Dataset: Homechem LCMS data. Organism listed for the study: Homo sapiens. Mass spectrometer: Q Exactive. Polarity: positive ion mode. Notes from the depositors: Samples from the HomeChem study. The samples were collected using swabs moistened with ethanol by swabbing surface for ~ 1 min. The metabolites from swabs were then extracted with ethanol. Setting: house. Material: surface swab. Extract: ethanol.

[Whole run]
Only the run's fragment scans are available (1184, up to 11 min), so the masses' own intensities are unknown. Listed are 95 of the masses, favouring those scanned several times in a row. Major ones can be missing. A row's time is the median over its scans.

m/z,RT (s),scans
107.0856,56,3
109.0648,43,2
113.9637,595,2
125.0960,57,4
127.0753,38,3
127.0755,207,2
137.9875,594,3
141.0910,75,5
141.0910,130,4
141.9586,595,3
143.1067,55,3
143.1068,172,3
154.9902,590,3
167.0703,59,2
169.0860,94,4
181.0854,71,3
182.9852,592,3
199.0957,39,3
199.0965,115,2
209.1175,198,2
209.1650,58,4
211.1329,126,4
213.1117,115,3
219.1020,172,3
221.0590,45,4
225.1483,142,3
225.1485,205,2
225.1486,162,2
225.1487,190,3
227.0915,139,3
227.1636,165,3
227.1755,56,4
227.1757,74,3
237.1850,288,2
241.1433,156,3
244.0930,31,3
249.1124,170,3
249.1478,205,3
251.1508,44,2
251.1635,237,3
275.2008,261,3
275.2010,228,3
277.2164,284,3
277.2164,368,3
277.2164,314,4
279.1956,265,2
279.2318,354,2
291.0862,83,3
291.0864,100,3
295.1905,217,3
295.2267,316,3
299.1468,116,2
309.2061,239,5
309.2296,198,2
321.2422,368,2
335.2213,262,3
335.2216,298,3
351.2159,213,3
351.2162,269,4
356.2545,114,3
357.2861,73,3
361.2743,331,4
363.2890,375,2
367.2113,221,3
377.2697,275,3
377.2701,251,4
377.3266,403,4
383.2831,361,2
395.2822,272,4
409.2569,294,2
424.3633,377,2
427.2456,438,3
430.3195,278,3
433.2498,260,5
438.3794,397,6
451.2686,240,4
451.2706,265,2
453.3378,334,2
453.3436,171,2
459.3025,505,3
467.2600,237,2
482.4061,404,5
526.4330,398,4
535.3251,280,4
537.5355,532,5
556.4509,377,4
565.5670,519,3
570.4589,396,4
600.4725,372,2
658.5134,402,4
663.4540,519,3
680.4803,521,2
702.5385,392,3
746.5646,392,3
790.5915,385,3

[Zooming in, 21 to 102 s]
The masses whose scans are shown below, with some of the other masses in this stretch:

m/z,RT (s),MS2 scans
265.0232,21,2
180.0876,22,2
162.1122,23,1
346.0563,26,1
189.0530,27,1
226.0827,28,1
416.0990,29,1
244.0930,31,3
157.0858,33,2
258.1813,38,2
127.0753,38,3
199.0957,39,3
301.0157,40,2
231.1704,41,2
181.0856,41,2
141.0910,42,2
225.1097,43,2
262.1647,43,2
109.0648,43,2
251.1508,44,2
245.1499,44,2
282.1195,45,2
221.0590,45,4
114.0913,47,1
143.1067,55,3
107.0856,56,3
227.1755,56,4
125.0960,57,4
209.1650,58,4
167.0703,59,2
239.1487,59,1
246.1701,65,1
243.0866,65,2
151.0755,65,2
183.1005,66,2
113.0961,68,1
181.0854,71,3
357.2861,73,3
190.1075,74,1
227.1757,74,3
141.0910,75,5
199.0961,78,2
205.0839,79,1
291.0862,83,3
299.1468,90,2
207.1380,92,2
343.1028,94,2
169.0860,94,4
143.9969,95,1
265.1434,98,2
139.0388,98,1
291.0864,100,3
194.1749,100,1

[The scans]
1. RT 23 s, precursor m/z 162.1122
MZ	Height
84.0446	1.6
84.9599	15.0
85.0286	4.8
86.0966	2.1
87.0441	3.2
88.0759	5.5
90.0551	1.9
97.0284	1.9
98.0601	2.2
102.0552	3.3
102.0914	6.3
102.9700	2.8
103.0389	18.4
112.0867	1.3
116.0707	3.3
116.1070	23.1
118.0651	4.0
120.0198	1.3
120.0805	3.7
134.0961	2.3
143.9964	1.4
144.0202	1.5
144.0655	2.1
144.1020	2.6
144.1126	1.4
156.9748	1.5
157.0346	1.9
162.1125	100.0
Composition C7H16NO3+; not identified further.

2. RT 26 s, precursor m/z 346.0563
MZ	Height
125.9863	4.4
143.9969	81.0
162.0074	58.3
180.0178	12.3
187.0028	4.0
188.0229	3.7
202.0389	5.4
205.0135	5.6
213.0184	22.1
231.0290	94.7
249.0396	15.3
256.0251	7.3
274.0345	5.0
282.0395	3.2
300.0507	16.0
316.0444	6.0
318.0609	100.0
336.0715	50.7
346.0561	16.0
Neutral losses: CO to 318.0609, CH2O2 to 300.0507. Tentative composition C16H12NO8+.

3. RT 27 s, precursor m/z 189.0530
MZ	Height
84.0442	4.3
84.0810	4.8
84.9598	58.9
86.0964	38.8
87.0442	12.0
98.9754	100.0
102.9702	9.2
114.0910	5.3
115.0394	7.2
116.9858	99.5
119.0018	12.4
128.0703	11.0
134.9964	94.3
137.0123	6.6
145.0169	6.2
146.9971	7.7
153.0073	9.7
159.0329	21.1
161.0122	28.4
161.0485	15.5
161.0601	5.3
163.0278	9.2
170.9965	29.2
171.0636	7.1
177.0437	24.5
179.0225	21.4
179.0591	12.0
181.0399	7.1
Low-mass fragments fit 115.0394 C5H7O3+, 87.0442 C4H7O2+.

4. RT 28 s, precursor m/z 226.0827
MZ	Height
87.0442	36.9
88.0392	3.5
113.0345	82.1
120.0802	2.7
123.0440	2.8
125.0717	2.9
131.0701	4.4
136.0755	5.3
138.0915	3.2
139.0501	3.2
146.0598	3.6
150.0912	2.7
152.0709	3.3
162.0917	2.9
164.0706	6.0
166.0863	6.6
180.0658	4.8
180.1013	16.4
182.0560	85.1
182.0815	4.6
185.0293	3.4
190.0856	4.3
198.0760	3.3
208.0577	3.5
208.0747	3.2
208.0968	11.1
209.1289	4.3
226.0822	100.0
Low-mass fragments fit 113.0345 C4H5N2O2+, 87.0442 C4H7O2+. Ranked ion formulas (unconfirmed): C9H12N3O4+, score 0.82. Top candidate: [M+H]+ of C9H11N3O4.

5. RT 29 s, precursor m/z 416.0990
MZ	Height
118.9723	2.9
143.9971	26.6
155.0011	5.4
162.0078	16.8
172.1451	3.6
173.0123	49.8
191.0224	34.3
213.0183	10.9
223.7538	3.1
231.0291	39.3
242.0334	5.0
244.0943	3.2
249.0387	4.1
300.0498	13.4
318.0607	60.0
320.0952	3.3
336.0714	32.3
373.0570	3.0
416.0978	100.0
Neutral losses: C8H13NO5 to 213.0183. Ranked ion formulas (unconfirmed): C18H18ClF3N3O3+, score 0.31.

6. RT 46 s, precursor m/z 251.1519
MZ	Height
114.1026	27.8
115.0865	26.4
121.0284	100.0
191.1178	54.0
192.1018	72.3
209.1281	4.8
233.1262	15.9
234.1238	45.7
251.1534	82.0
Low-mass fragments fit 115.0865 C5H11N2O+, 114.1026 C5H12N3+.

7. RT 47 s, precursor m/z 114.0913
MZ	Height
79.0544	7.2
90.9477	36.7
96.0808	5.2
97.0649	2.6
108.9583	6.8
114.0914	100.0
Neutral losses: H2O to 96.0808, H2O + NH3 to 79.0544. Composition C6H12NO+; not identified further.

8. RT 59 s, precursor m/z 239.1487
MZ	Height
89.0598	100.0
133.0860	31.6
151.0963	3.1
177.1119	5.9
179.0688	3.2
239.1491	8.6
Likely pentaethylene glycol, OCCOCCOCCOCCOCCO (C10H22O6, [M+H]+).
Ranked candidates for C10H22O6 [M+H]+: pentaethylene glycol, OCCOCCOCCOCCOCCO: 89%; not listed: 11%

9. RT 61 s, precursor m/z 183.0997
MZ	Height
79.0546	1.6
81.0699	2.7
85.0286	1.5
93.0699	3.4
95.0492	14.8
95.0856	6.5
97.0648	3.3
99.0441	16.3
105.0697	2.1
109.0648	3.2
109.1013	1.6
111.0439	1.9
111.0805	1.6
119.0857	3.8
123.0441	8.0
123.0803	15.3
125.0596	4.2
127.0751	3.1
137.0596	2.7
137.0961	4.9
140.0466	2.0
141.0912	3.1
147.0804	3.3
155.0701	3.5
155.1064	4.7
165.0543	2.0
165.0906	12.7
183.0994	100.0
Low-mass fragments fit 137.0961 C9H13O+, 123.0441 C7H7O2+, 99.0441 C5H7O2+, 95.0856 C7H11+, 95.0492 C6H7O+.

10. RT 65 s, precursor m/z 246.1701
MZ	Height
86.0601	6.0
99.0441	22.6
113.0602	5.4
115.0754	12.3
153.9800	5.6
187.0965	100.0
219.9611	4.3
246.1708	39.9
Neutral losses: C3H9N to 187.0965. C12H24NO4+; most likely C12H24NO4 as [M]+. No structure assigned.

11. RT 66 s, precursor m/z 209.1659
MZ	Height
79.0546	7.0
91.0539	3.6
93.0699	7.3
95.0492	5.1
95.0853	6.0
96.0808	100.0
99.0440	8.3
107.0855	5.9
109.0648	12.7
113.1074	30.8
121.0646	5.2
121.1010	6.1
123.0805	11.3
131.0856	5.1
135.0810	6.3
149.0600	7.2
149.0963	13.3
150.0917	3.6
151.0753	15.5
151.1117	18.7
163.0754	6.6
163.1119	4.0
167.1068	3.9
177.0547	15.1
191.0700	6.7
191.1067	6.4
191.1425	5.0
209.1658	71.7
Composition C12H21N2O+; not identified further. This scan alone may not settle the call.
Ranked candidates for C12H20N2O [M+H]+: 1-(3,4,5,6-tetrahydro-2H-azepin-7-yl)azepan-2-one, O=C1CCCCCN1C1=NCCCCC1: 10%; not listed: 90%

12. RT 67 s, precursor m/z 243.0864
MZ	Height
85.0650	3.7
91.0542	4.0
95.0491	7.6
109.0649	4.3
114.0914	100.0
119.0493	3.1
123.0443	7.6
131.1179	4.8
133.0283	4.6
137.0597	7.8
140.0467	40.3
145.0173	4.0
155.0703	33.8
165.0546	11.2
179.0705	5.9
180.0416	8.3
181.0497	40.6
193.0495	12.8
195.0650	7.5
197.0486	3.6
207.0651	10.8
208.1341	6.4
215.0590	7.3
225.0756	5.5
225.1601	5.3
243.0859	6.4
Neutral losses: 2 H2O to 207.0651. Composition C11H15O6+; not identified further.

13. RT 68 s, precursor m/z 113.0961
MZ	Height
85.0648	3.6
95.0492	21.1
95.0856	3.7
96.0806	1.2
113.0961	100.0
Neutral losses: H2O to 95.0856, C2H4 to 85.0648. C7H13O+; most likely C7H12O as [M+H]+. No structure assigned.

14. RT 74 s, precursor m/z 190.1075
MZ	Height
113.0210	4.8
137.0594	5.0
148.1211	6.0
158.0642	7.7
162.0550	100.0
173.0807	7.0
Composition C8H16NO4+; not identified further. This scan alone may not settle the call. Much of the strong signal is not assigned to this ion.

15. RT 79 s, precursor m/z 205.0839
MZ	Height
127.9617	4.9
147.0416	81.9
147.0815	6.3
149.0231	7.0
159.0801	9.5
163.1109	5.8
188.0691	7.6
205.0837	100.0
Composition C10H14NaO3+; not identified further. This scan alone may not settle the call.

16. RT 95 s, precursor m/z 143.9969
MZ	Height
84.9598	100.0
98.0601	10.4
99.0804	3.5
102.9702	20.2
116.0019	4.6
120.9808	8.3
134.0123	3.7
Reads as inorganic or metal-containing ion.

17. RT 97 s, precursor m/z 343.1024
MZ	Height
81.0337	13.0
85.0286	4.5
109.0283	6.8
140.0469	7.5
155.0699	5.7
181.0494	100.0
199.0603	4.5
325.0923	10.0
Neutral losses: H2O to 325.0923, C6H10O5 to 181.0494. [M+H-H2O]+ of C15H20O10; a weak lead is COc1cc(C(=O)OCC2OC(O)C(O)C(O)C2O)cc(OC)c1O or something close to it.

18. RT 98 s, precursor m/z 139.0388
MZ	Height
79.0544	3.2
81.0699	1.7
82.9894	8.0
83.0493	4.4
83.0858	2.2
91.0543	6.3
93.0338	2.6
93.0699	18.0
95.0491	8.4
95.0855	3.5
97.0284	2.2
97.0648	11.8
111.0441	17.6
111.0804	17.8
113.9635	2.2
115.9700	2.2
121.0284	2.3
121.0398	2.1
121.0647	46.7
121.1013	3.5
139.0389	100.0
Neutral losses: CO to 111.0441, CO2 to 95.0491. Composition C7H7O3+; not identified further.

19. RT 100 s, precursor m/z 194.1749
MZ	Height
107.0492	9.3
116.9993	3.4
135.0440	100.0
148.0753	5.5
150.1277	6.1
Not annotated.

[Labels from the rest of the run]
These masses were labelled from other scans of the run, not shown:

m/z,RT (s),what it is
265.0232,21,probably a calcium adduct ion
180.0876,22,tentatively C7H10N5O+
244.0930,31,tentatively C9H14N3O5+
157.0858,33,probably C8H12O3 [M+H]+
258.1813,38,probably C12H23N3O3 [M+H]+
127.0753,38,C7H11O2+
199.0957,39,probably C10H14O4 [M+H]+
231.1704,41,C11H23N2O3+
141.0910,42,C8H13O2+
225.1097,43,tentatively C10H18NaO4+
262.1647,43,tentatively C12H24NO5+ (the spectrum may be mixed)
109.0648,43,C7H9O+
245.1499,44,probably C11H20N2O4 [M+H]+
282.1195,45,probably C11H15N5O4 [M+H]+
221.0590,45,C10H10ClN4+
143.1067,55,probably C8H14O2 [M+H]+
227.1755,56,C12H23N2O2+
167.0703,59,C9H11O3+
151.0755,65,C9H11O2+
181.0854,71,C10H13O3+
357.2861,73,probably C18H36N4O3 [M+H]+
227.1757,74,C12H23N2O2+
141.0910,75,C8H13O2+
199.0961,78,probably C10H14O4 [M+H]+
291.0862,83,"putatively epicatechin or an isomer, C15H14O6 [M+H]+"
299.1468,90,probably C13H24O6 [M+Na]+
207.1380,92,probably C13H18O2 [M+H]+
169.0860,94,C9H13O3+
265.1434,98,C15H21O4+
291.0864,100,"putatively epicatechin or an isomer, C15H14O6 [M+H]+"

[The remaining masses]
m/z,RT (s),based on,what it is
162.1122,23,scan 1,C7H16NO3+
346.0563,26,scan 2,tentatively C16H12NO8+
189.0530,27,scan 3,unknown
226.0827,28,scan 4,unknown
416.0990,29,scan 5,unknown
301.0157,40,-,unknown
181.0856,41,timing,probably [M+H-H2O]+ of the molecule that gives 199.0957 (C10H14O4)
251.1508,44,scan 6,unknown
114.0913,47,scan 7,probably C6H12NO+
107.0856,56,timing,probably [M+H-2H2O]+ of the molecule that gives 143.1067 (C8H14O2)
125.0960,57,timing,probably [M+H-H2O]+ of the molecule that gives 143.1067 (C8H14O2)
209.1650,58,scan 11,probably C12H21N2O+
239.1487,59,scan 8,"likely pentaethylene glycol, C10H22O6 [M+H]+, usually a lab contaminant"
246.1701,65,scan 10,probably C12H24NO4 [M]+
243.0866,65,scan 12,C11H15O6+
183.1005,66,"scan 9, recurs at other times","unknown (perhaps background, or a peak's tail)"
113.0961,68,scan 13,probably C7H12O [M+H]+
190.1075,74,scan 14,probably C8H16NO4+ (the spectrum may be mixed)
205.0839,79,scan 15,probably C10H14NaO3+
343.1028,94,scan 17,"tentatively COc1cc(C(=O)OCC2OC(O)C(O)C(O)C2O)cc(OC)c1O or an isomer, C15H20O10 [M+H-H2O]+"
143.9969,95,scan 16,probably an inorganic or metal-containing ion
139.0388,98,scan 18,probably C7H7O3+
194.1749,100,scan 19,unknown

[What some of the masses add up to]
- At 39 s, 2 masses probably come from one molecule, C10H14O4: 199.0957 [M+H]+ and 181.0856 [M+H-H2O]+.
- At 55 s, 3 masses probably come from one molecule, C8H14O2: 143.1067 [M+H]+, 125.0960 [M+H-H2O]+ and 107.0856 [M+H-2H2O]+.